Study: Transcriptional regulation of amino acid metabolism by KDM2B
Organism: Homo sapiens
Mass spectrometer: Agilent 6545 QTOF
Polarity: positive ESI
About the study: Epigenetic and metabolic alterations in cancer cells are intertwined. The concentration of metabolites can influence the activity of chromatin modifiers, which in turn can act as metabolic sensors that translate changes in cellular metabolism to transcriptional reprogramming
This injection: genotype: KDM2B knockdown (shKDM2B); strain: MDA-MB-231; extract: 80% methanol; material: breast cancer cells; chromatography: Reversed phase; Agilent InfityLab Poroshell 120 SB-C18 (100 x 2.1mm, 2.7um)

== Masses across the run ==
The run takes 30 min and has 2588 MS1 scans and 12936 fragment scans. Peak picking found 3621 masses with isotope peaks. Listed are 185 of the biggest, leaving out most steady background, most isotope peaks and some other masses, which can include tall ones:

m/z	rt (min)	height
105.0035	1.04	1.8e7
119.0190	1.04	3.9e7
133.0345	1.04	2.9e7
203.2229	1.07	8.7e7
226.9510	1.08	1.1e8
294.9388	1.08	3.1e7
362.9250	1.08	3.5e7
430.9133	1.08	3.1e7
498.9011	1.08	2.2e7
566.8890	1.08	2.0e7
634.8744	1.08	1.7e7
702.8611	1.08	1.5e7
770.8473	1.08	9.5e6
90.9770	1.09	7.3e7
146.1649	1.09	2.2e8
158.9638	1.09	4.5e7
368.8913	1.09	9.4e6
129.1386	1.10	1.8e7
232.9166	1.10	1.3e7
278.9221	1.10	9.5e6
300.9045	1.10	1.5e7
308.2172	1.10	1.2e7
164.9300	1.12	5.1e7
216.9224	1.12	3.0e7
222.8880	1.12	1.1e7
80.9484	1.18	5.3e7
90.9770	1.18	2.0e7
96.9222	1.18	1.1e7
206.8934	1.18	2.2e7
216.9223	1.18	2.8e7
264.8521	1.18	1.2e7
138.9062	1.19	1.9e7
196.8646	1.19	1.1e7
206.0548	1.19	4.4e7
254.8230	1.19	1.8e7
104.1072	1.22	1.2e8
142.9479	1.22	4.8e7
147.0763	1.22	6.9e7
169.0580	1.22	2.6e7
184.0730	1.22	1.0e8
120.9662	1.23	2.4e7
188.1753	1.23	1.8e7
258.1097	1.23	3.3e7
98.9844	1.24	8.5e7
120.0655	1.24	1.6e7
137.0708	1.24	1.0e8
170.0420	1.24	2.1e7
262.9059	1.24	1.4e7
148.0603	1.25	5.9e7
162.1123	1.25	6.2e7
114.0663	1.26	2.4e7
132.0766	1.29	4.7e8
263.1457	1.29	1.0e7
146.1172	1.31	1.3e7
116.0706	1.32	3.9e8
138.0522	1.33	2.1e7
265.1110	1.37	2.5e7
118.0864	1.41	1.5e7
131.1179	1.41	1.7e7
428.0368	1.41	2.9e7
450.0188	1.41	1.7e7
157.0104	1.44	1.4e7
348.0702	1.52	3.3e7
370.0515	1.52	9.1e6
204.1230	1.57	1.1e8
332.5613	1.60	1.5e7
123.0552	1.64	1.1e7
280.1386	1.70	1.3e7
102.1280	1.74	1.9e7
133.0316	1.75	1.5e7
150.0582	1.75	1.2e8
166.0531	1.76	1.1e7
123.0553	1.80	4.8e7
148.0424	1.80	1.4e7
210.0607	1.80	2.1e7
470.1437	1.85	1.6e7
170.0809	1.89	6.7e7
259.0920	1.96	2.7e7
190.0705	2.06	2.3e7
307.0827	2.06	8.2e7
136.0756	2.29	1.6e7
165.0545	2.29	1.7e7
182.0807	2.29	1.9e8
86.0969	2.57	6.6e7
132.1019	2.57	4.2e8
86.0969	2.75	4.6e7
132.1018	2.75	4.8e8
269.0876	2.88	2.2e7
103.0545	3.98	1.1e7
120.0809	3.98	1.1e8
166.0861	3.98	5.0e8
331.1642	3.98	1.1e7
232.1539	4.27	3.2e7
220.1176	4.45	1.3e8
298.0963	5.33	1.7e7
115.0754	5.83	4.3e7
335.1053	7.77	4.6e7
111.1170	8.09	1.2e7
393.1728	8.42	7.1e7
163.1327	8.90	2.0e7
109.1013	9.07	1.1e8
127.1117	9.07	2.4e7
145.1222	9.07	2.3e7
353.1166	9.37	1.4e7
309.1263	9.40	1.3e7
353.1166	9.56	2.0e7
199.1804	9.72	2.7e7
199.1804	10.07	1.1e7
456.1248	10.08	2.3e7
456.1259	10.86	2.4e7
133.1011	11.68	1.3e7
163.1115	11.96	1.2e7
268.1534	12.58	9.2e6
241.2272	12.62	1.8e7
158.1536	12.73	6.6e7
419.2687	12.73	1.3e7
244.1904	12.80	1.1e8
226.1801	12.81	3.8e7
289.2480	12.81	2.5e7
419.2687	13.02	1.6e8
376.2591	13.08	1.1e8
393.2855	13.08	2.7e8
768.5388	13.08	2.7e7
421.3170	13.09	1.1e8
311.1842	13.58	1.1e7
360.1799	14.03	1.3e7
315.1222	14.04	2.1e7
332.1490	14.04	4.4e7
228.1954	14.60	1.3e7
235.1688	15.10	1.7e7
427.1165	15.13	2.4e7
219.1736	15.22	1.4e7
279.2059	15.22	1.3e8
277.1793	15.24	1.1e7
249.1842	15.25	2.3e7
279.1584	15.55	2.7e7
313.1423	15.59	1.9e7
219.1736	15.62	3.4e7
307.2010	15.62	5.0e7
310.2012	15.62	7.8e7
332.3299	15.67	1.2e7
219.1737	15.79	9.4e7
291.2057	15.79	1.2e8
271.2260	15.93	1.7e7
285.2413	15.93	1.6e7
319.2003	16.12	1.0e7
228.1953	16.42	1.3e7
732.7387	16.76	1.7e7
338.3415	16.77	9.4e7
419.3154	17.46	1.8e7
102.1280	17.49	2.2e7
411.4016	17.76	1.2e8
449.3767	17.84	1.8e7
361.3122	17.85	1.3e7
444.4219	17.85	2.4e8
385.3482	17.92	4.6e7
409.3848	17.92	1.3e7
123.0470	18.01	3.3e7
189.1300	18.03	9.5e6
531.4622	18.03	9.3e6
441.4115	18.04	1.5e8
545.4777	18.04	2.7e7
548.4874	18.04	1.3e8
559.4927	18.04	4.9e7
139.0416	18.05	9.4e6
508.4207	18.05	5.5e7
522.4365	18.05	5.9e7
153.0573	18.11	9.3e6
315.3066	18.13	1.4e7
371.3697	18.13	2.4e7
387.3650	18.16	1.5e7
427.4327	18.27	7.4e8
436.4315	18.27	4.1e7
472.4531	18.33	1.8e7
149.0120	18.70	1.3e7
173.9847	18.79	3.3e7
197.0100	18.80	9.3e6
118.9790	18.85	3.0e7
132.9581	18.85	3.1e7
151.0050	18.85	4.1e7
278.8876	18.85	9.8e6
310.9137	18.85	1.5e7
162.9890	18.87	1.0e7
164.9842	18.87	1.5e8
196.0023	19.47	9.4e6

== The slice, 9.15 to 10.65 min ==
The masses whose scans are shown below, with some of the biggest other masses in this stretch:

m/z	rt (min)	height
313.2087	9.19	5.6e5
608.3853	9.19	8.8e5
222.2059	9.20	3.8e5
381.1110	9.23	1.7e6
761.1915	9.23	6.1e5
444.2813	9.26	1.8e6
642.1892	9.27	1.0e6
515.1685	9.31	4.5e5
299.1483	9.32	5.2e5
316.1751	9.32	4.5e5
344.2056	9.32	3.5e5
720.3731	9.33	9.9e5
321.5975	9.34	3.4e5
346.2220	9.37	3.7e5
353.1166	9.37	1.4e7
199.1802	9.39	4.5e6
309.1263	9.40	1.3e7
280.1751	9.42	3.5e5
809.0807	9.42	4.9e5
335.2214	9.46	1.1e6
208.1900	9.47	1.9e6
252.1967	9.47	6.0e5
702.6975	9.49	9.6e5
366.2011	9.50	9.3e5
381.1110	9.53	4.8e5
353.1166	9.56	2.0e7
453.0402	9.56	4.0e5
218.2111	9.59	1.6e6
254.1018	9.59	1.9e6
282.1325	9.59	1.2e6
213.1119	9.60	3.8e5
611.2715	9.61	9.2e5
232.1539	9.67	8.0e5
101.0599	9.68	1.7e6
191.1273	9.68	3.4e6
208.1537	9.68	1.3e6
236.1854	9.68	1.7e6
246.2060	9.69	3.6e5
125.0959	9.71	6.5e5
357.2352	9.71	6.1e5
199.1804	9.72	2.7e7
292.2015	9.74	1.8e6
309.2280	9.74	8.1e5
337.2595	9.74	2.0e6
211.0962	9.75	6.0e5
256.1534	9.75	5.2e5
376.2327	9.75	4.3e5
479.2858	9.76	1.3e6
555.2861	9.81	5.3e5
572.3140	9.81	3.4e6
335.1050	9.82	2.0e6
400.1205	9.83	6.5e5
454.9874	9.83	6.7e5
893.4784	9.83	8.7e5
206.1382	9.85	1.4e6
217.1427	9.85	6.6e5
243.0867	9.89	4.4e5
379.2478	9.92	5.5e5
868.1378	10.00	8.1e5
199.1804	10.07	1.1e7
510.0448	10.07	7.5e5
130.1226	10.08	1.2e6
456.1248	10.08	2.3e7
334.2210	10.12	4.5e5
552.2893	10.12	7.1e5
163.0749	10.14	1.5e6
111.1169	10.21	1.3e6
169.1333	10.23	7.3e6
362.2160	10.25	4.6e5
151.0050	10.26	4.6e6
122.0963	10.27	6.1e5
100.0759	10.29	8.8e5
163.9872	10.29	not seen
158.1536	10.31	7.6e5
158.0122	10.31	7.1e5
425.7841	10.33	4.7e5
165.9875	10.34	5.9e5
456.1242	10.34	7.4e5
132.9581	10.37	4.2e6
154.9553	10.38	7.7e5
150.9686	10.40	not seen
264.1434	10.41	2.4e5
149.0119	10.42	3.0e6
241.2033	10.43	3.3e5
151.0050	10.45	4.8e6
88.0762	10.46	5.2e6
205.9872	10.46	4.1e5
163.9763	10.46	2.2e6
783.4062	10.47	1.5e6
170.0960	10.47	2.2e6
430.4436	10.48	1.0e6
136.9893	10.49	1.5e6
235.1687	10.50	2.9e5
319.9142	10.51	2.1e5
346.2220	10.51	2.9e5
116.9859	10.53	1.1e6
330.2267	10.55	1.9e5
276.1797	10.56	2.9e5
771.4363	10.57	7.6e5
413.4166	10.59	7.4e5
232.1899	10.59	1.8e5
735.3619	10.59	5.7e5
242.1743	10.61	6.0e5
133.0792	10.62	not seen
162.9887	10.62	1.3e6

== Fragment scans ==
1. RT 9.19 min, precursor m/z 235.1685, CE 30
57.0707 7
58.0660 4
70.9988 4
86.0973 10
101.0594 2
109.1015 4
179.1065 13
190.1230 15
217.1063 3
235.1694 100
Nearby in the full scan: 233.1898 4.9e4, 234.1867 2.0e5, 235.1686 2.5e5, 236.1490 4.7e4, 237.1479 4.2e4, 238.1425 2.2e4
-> Neutral losses: C4H8 to 179.1065. Low-mass fragments fit 109.1015 C8H13+, 86.0973 C5H12N+, 58.0660 C3H8N+, 57.0707 C4H9+. Commonly read as 86.0973 (leucine or isoleucine immonium), though other structures fit.

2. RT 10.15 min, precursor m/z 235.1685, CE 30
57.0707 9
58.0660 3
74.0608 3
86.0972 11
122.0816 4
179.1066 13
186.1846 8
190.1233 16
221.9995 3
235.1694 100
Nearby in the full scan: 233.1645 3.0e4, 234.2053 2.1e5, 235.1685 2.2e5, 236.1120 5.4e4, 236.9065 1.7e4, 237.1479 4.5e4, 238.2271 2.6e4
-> Neutral losses: C4H8 to 179.1066. Low-mass fragments fit 86.0972 C5H12N+, 58.0660 C3H8N+, 57.0707 C4H9+. Commonly read as 86.0972 (leucine or isoleucine immonium), though other structures fit.

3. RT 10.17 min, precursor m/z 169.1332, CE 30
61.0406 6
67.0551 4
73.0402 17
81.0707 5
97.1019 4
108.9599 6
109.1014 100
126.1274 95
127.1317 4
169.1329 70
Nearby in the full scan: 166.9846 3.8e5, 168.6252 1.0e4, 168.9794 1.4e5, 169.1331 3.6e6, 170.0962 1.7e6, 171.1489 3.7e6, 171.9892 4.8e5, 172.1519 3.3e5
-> Likely formula C9H16N2O ([M+H]+, ion C9H17N2O+).
Peak formulas, by exact mass:
  169.1329 = precursor
  126.1274 = C8H16N+ loss of HNCO
  109.1014 = C8H13+ loss of CH4N2O
  97.1019 = C7H13+ loss of C2H4N2O
  81.0707 = C6H9+ loss of C3H8N2O
  73.0402 = C2H5N2O+ loss of C7H12
  67.0551 = C5H7+

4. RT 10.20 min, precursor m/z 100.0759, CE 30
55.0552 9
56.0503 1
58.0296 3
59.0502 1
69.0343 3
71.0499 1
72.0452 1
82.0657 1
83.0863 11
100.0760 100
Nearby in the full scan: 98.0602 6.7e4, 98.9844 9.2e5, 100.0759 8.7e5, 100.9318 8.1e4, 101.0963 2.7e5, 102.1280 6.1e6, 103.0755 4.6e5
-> Best ion formula, uncertain: C5H10NO+.
Peak formulas, by exact mass:
  100.0760 = precursor
  82.0657 = C5H8N+ loss of H2O
  72.0452 = C3H6NO+ loss of C2H4
  71.0499 = C4H7O+ loss of CH3N
  69.0343 = C4H5O+ loss of CH5N
  59.0502 = C3H7O+ loss of C2H3N
  58.0296 = C2H4NO+ loss of C3H6
  56.0503 = C3H6N+ loss of C2H4O
  55.0552 = C4H7+ loss of CH3NO

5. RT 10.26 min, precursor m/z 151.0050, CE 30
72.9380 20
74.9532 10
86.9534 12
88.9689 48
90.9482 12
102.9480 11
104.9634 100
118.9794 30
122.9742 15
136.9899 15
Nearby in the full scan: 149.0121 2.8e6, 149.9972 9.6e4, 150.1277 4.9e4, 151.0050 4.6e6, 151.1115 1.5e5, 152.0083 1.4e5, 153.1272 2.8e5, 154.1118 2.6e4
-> Reads as inorganic or metal-containing ion.

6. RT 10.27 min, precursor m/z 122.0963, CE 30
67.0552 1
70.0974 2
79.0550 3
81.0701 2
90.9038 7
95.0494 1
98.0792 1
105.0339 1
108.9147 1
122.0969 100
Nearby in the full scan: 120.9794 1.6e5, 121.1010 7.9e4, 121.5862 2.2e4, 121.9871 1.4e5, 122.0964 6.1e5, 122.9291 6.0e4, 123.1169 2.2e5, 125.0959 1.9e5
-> Composition C8H12N+; not identified further.

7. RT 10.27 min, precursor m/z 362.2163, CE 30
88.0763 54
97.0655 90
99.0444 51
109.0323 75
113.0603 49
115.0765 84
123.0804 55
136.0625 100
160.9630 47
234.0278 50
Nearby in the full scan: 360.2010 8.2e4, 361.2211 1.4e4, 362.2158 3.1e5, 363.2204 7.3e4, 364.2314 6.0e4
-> Best ion formula, uncertain: C17H32NO7+. A better scan would help confirm this.
Peak formulas, by exact mass:
  123.0804 = C8H11O+
  115.0765 = C6H11O2+
  113.0603 = C6H9O2+
  99.0444 = C5H7O2+
  97.0655 = C6H9O+

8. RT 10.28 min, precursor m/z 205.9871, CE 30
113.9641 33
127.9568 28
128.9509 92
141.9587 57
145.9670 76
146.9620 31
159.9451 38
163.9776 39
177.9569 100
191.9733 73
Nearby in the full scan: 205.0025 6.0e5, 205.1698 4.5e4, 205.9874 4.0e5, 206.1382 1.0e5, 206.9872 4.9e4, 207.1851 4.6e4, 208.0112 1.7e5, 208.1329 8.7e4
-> Reads as inorganic or metal-containing ion.

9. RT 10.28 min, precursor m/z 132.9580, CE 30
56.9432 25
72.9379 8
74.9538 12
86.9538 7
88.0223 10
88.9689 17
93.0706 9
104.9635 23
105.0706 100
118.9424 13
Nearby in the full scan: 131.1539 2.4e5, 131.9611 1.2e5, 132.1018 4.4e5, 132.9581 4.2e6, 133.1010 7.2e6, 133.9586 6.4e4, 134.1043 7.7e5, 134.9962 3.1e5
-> Not annotated. The spectrum may be mixed.

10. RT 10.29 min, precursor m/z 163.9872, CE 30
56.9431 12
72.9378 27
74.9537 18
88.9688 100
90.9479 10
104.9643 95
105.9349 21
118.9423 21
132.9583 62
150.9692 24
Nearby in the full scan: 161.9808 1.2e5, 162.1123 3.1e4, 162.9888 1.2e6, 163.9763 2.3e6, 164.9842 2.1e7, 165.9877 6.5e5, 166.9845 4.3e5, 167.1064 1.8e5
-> Reads as inorganic or metal-containing ion.

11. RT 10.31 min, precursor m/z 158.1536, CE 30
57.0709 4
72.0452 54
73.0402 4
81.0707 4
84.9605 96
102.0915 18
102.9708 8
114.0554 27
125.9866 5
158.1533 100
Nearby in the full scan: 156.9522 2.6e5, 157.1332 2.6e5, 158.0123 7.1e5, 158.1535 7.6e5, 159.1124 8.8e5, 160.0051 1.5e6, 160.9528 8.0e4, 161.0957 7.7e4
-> Likely formula C9H19NO ([M+H]+, ion C9H20NO+).

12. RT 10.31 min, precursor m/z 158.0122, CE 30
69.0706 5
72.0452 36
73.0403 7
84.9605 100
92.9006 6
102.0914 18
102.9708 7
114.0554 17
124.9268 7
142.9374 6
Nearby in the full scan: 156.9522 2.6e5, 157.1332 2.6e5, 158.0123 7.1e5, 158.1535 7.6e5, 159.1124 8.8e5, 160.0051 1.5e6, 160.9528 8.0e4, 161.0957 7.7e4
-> Unknown. The spectrum may be mixed.

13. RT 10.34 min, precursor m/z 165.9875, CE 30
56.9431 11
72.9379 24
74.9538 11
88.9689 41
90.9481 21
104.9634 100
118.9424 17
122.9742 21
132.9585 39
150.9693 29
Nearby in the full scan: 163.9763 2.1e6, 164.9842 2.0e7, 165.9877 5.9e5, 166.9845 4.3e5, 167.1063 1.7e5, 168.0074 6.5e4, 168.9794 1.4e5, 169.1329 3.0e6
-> Reads as inorganic or metal-containing ion.

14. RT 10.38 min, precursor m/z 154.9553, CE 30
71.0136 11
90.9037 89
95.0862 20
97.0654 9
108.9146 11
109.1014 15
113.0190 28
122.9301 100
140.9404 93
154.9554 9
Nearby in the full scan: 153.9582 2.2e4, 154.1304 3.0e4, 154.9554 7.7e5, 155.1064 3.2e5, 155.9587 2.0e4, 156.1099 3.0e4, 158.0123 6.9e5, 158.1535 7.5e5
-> Neutral losses: CH4O to 122.9301, C2H6O to 108.9146.

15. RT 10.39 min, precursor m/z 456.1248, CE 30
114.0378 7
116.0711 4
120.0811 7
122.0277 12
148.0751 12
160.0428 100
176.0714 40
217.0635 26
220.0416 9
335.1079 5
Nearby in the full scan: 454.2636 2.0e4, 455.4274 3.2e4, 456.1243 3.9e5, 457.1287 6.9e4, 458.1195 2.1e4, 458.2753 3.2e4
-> Tentatively benzylpenicilloyl-cysteine, CC1(C)SC(C(NC(=O)Cc2ccccc2)C(=O)NC(CS)C(=O)O)NC1C(=O)O or a related isomer (C19H25N3O6S2, [M+H]+).
Peak formulas, by exact mass:
  335.1079 = C16H19N2O4S+
  176.0714 = C10H10NO2+
  160.0428 = C6H10NO2S+
  122.0277 = C3H8NO2S+
  120.0811 = C8H10N+
  114.0378 = C5H8NS+

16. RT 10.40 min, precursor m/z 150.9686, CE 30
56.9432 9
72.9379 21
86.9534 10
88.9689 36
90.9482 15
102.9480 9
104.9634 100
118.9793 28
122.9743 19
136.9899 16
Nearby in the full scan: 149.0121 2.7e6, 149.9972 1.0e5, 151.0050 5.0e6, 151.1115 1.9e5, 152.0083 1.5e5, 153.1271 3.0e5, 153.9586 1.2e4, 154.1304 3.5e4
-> Reads as inorganic or metal-containing ion.

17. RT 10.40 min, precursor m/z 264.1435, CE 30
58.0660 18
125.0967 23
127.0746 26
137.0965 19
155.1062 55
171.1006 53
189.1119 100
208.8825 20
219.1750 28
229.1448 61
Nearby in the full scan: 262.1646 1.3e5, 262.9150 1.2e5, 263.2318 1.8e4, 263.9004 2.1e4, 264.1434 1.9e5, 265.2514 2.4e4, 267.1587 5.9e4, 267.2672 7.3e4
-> Neutral losses: C2H5NO2 to 189.1119. Low-mass fragments fit 137.0965 C9H13O+, 125.0967 C8H13O+, 58.0660 C3H8N+.

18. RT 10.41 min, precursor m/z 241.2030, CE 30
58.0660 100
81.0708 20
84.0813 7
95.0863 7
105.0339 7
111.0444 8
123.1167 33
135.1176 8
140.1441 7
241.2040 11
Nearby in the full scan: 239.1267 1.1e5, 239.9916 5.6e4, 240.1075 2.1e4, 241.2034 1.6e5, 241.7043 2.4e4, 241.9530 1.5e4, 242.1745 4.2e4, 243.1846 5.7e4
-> Low-mass fragments fit 140.1441 C9H18N+, 84.0813 C5H10N+, 58.0660 C3H8N+.

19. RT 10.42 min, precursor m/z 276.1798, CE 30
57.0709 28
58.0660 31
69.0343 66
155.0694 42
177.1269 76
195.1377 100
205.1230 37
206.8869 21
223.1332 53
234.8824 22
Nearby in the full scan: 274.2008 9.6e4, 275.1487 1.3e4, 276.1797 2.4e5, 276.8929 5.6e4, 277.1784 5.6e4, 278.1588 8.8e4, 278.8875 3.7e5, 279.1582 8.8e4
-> Best ion formula, uncertain: C13H26NO5+.
Peak formulas, by exact mass:
  223.1332 = C13H19O3+ loss of 2 H2O + NH3
  205.1230 = C13H17O2+
  195.1377 = C12H19O2+
  69.0343 = C4H5O+
  58.0660 = C3H8N+
  57.0709 = C4H9+

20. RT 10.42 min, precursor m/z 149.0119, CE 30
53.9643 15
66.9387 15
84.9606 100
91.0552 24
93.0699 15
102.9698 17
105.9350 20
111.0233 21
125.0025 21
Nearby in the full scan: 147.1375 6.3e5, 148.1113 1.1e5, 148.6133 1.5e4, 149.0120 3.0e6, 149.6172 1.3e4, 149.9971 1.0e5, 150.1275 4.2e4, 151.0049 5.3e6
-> Reads as inorganic or metal-containing ion. A better scan would help confirm this.

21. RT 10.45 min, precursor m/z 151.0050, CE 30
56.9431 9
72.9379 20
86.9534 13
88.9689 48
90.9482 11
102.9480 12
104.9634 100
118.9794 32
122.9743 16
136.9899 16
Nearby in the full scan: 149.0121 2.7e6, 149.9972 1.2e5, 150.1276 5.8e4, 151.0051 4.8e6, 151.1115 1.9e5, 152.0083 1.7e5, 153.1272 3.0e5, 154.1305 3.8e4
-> Reads as inorganic or metal-containing ion.

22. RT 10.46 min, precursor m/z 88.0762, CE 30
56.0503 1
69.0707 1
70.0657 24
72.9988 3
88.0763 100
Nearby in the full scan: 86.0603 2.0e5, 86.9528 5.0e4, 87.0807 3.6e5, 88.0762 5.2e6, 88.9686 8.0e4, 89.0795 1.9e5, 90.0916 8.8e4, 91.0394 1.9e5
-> Composition C4H10NO+; not identified further.
Peak formulas, by exact mass:
  88.0763 = precursor
  70.0657 = C4H8N+ loss of H2O
  56.0503 = C3H6N+ loss of CH4O
Chance of each structure:
  Diethanolamine, OCCNCCO as [M+H-H2O]+: 0.28
  1,2-dimethylaziridin-2-ol, CN1CC1(C)O as [M+H]+: 0.05
  2-(1-Aziridinyl)ethanol, OCCN1CC1 as [M+H]+: 0.04
  other: 0.63

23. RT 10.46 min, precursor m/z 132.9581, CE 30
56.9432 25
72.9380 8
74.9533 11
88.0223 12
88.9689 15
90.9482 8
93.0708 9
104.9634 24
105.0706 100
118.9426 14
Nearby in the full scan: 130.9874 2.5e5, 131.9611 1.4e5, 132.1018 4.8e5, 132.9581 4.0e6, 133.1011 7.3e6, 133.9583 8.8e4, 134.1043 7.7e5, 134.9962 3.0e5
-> No annotation. The spectrum may be mixed.

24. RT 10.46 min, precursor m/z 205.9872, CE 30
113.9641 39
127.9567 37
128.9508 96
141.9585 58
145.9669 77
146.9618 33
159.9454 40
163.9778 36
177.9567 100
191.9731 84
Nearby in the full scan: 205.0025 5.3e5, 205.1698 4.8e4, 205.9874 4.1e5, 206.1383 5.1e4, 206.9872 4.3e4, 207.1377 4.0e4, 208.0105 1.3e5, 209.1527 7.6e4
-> Reads as inorganic or metal-containing ion.

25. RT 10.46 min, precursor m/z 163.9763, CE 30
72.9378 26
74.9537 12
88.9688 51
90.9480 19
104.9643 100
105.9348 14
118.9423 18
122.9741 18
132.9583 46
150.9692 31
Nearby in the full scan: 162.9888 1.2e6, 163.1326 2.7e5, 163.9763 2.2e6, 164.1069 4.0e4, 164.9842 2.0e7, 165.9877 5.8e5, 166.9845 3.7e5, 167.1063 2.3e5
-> Reads as inorganic or metal-containing ion.

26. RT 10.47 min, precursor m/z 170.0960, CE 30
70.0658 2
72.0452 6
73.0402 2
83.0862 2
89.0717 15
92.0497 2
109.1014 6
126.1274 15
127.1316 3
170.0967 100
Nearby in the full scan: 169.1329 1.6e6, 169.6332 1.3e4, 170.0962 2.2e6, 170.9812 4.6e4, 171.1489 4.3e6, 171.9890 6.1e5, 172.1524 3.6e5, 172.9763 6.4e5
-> Best ion formula, uncertain: C12H12N+.

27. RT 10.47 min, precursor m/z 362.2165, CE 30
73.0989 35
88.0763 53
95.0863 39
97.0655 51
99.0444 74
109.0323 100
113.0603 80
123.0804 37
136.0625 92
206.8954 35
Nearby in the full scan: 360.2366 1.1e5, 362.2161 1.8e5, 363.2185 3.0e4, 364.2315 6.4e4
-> Best ion formula, uncertain: C17H32NO7+. A better scan would help confirm this.
Peak formulas, by exact mass:
  123.0804 = C8H11O+
  113.0603 = C6H9O2+
  99.0444 = C5H7O2+
  97.0655 = C6H9O+
  95.0863 = C7H11+
  88.0763 = C4H10NO+
Chance of each structure for C17H28O7 [M+NH4]+:
  Monic acid A, CC(=CC(=O)O)CC1OCC(CC2OC2C(C)C(C)O)C(O)C1O: 0.14
  [6-oxo-6-(2-prop-2-enoyloxyethoxy)hexyl] 6-hydroxyhexanoate, C=CC(=O)OCCOC(=O)CCCCCOC(=O)CCCCCO: 0.03
  other: 0.83

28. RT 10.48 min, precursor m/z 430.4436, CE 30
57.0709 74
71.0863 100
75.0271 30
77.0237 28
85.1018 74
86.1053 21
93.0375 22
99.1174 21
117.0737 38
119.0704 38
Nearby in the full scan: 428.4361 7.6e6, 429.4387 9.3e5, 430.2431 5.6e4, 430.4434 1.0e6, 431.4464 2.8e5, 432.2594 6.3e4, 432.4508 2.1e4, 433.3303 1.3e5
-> Low-mass fragments fit 119.0704 C5H11O3+, 99.1174 C7H15+, 85.1018 C6H13+, 77.0237 C2H5O3+, 71.0863 C5H11+.

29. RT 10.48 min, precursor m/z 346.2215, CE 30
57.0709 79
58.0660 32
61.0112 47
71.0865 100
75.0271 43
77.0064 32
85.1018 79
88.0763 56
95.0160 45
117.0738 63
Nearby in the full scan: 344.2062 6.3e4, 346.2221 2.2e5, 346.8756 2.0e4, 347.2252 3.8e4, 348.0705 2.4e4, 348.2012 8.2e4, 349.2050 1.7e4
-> Best ion formula, uncertain: C17H32NO6+. A better scan would help confirm this.
Peak formulas, by exact mass:
  88.0763 = C4H10NO+
  85.1018 = C6H13+
  71.0865 = C5H11+
  58.0660 = C3H8N+
  57.0709 = C4H9+

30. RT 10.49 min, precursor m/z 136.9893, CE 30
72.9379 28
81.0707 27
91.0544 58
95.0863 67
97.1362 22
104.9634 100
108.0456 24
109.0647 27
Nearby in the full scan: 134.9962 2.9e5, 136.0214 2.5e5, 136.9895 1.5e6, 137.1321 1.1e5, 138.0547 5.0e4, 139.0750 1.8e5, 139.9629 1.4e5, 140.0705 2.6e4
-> Likely iron adduct ion: FeC2H9O3+.

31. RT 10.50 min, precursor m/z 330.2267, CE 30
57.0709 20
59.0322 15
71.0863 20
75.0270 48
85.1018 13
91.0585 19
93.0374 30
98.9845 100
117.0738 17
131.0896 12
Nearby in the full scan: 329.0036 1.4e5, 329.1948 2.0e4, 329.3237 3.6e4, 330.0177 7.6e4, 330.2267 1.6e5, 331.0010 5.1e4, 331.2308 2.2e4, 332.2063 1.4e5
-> Low-mass fragments fit 85.1018 C6H13+, 71.0863 C5H11+.

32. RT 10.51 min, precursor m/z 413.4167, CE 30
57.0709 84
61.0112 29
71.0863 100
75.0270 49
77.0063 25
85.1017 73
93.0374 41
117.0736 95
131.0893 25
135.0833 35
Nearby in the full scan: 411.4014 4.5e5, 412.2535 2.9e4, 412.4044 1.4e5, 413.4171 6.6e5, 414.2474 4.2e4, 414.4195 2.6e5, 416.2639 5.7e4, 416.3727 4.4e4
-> Low-mass fragments fit 85.1017 C6H13+, 71.0863 C5H11+.

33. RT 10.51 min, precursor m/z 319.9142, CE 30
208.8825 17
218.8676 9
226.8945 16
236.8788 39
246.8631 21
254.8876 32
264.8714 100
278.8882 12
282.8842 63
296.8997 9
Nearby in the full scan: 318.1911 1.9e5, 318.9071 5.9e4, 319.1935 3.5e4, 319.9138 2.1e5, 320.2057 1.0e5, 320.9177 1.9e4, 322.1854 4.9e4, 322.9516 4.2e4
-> Reads as inorganic or metal-containing ion.

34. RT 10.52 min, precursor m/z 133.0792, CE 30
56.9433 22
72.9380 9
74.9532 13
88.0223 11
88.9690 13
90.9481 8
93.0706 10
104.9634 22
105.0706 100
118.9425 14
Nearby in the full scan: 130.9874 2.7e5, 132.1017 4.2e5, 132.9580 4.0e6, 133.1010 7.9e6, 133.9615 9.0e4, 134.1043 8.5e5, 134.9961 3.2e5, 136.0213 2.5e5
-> Best ion formula, uncertain: C5H13N2S+. Some main peaks are unassigned, so the spectrum may be mixed.

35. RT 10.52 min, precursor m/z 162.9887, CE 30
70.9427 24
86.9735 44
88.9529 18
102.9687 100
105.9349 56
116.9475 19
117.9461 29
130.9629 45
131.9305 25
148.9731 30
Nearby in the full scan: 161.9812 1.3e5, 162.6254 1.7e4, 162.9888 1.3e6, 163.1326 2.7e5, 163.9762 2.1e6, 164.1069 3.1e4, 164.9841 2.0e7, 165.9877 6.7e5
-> Reads as inorganic or metal-containing ion.

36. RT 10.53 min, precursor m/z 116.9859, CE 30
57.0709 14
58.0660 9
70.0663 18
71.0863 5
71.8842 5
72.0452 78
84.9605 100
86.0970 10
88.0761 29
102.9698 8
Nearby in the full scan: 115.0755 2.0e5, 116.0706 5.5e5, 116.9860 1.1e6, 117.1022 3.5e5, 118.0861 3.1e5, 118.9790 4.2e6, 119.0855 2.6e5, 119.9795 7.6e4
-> Neutral losses: CH4O to 84.9605.

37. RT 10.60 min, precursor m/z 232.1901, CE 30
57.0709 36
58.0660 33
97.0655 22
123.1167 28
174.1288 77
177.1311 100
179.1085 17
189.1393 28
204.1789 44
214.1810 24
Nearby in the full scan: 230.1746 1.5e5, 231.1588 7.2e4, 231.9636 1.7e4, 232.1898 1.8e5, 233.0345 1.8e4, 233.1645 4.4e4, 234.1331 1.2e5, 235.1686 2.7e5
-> Best ion formula, uncertain: C12H26NO3+.

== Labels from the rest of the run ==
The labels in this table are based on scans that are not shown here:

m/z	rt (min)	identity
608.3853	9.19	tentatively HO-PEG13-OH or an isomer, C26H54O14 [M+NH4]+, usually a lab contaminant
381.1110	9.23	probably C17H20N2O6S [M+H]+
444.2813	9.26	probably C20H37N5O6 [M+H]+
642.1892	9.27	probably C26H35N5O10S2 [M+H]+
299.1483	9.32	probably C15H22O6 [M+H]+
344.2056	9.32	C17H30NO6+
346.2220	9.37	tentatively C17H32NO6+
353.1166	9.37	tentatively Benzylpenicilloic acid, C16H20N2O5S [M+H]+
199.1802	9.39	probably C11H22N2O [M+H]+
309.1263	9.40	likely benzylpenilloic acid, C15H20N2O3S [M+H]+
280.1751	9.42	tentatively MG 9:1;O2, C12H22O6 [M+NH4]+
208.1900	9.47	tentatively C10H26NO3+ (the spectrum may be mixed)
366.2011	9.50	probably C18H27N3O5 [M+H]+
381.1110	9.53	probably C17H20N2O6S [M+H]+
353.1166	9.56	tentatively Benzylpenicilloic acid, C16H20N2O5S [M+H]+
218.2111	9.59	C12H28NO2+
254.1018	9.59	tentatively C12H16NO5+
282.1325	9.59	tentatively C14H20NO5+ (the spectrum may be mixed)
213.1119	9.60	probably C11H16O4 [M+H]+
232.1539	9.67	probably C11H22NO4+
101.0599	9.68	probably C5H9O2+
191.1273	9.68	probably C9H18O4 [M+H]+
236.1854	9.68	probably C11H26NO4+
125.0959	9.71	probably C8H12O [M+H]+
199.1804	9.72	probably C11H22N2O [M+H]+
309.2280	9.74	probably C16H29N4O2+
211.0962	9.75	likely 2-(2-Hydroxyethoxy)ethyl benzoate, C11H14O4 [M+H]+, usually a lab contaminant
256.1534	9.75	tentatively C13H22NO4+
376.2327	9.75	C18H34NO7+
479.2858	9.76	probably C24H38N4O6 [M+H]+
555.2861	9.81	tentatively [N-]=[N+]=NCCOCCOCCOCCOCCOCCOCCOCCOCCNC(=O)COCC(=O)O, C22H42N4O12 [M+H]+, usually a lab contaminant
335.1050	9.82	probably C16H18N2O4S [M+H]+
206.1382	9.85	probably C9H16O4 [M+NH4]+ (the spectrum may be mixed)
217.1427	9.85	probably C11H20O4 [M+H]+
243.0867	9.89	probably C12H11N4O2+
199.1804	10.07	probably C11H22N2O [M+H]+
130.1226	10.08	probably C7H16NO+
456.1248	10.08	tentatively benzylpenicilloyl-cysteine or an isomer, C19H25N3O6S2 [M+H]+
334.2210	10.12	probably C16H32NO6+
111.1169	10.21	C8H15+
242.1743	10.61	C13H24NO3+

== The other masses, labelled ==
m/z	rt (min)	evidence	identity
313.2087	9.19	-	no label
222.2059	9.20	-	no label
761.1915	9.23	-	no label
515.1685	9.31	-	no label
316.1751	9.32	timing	probably [M+NH4]+ of the molecule that gives 299.1483 (C15H22O6)
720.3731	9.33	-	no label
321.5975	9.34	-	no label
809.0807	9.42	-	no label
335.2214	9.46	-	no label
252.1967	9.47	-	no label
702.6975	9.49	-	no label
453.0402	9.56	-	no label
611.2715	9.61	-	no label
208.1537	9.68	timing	probably [M+NH4]+ of the molecule that gives 191.1273 (C9H18O4)
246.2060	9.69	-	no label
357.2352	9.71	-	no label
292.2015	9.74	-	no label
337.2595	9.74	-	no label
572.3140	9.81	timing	probably [M+NH4]+ of the molecule that gives 555.2861 (C22H42N4O12), usually a lab contaminant
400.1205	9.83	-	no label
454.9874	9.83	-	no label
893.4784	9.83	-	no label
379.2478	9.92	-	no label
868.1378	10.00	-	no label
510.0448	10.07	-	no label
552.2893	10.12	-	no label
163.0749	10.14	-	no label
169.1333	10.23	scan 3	probably C9H16N2O [M+H]+
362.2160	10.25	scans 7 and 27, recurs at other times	tentatively C17H32NO7+ (perhaps background, or a peak's tail)
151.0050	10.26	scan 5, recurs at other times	probably an inorganic or metal-containing ion (perhaps background, or a peak's tail)
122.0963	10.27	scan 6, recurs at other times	probably C8H12N+ (perhaps background, or a peak's tail)
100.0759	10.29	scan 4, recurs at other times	tentatively C5H10NO+ (perhaps background, or a peak's tail)
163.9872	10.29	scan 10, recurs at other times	probably an inorganic or metal-containing ion (not in the survey scan, so doubtful) (perhaps background, or a peak's tail)
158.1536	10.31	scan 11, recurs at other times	probably C9H19NO [M+H]+ (perhaps background, or a peak's tail)
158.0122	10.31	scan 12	no label
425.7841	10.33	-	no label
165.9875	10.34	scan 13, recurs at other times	probably an inorganic or metal-containing ion (perhaps background, or a peak's tail)
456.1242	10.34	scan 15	tentatively benzylpenicilloyl-cysteine or an isomer, C19H25N3O6S2 [M+H]+
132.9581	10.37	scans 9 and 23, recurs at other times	no label (perhaps background, or a peak's tail)
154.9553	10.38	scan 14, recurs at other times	no label (perhaps background, or a peak's tail)
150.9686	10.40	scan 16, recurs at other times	probably an inorganic or metal-containing ion (not in the survey scan, so doubtful) (perhaps background, or a peak's tail)
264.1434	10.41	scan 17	no label
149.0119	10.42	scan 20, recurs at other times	probably an inorganic or metal-containing ion (perhaps background, or a peak's tail)
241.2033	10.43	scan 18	no label
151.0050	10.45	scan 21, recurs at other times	probably an inorganic or metal-containing ion (perhaps background, or a peak's tail)
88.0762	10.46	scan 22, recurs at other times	C4H10NO+ (perhaps background, or a peak's tail)
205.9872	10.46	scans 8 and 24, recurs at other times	probably an inorganic or metal-containing ion (perhaps background, or a peak's tail)
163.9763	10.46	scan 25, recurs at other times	probably an inorganic or metal-containing ion (perhaps background, or a peak's tail)
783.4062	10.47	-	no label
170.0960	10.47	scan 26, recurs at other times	tentatively C12H12N+ (perhaps background, or a peak's tail)
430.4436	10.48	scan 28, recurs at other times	no label (perhaps background, or a peak's tail)
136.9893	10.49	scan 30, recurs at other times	probably an iron adduct ion (perhaps background, or a peak's tail)
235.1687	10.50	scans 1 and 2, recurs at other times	no label (perhaps background, or a peak's tail)
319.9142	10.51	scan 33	probably an inorganic or metal-containing ion
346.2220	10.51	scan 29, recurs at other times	tentatively C17H32NO6+ (perhaps background, or a peak's tail)
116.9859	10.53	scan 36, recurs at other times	no label (perhaps background, or a peak's tail)
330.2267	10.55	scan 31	no label
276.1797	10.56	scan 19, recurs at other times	tentatively C13H26NO5+ (perhaps background, or a peak's tail)
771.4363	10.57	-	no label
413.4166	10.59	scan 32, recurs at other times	no label (perhaps background, or a peak's tail)
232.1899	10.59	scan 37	tentatively C12H26NO3+
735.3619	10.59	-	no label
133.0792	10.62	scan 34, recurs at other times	tentatively C5H13N2S+ (the spectrum may be mixed) (not in the survey scan, so doubtful) (perhaps background, or a peak's tail)
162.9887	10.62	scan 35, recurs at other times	probably an inorganic or metal-containing ion (perhaps background, or a peak's tail)

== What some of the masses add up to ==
- At 9.32 min, 2 masses probably come from one molecule, C15H22O6: 299.1483 [M+H]+ and 316.1751 [M+NH4]+.
- At 9.68 min, 2 masses probably come from one molecule, C9H18O4: 191.1273 [M+H]+ and 208.1537 [M+NH4]+.
- At 9.81 min, 2 masses probably come from one molecule, tentatively [N-]=[N+]=NCCOCCOCCOCCOCCOCCOCCOCCOCCNC(=O)COCC(=O)O (C22H42N4O12), usually a lab contaminant: 555.2861 [M+H]+ and 572.3140 [M+NH4]+.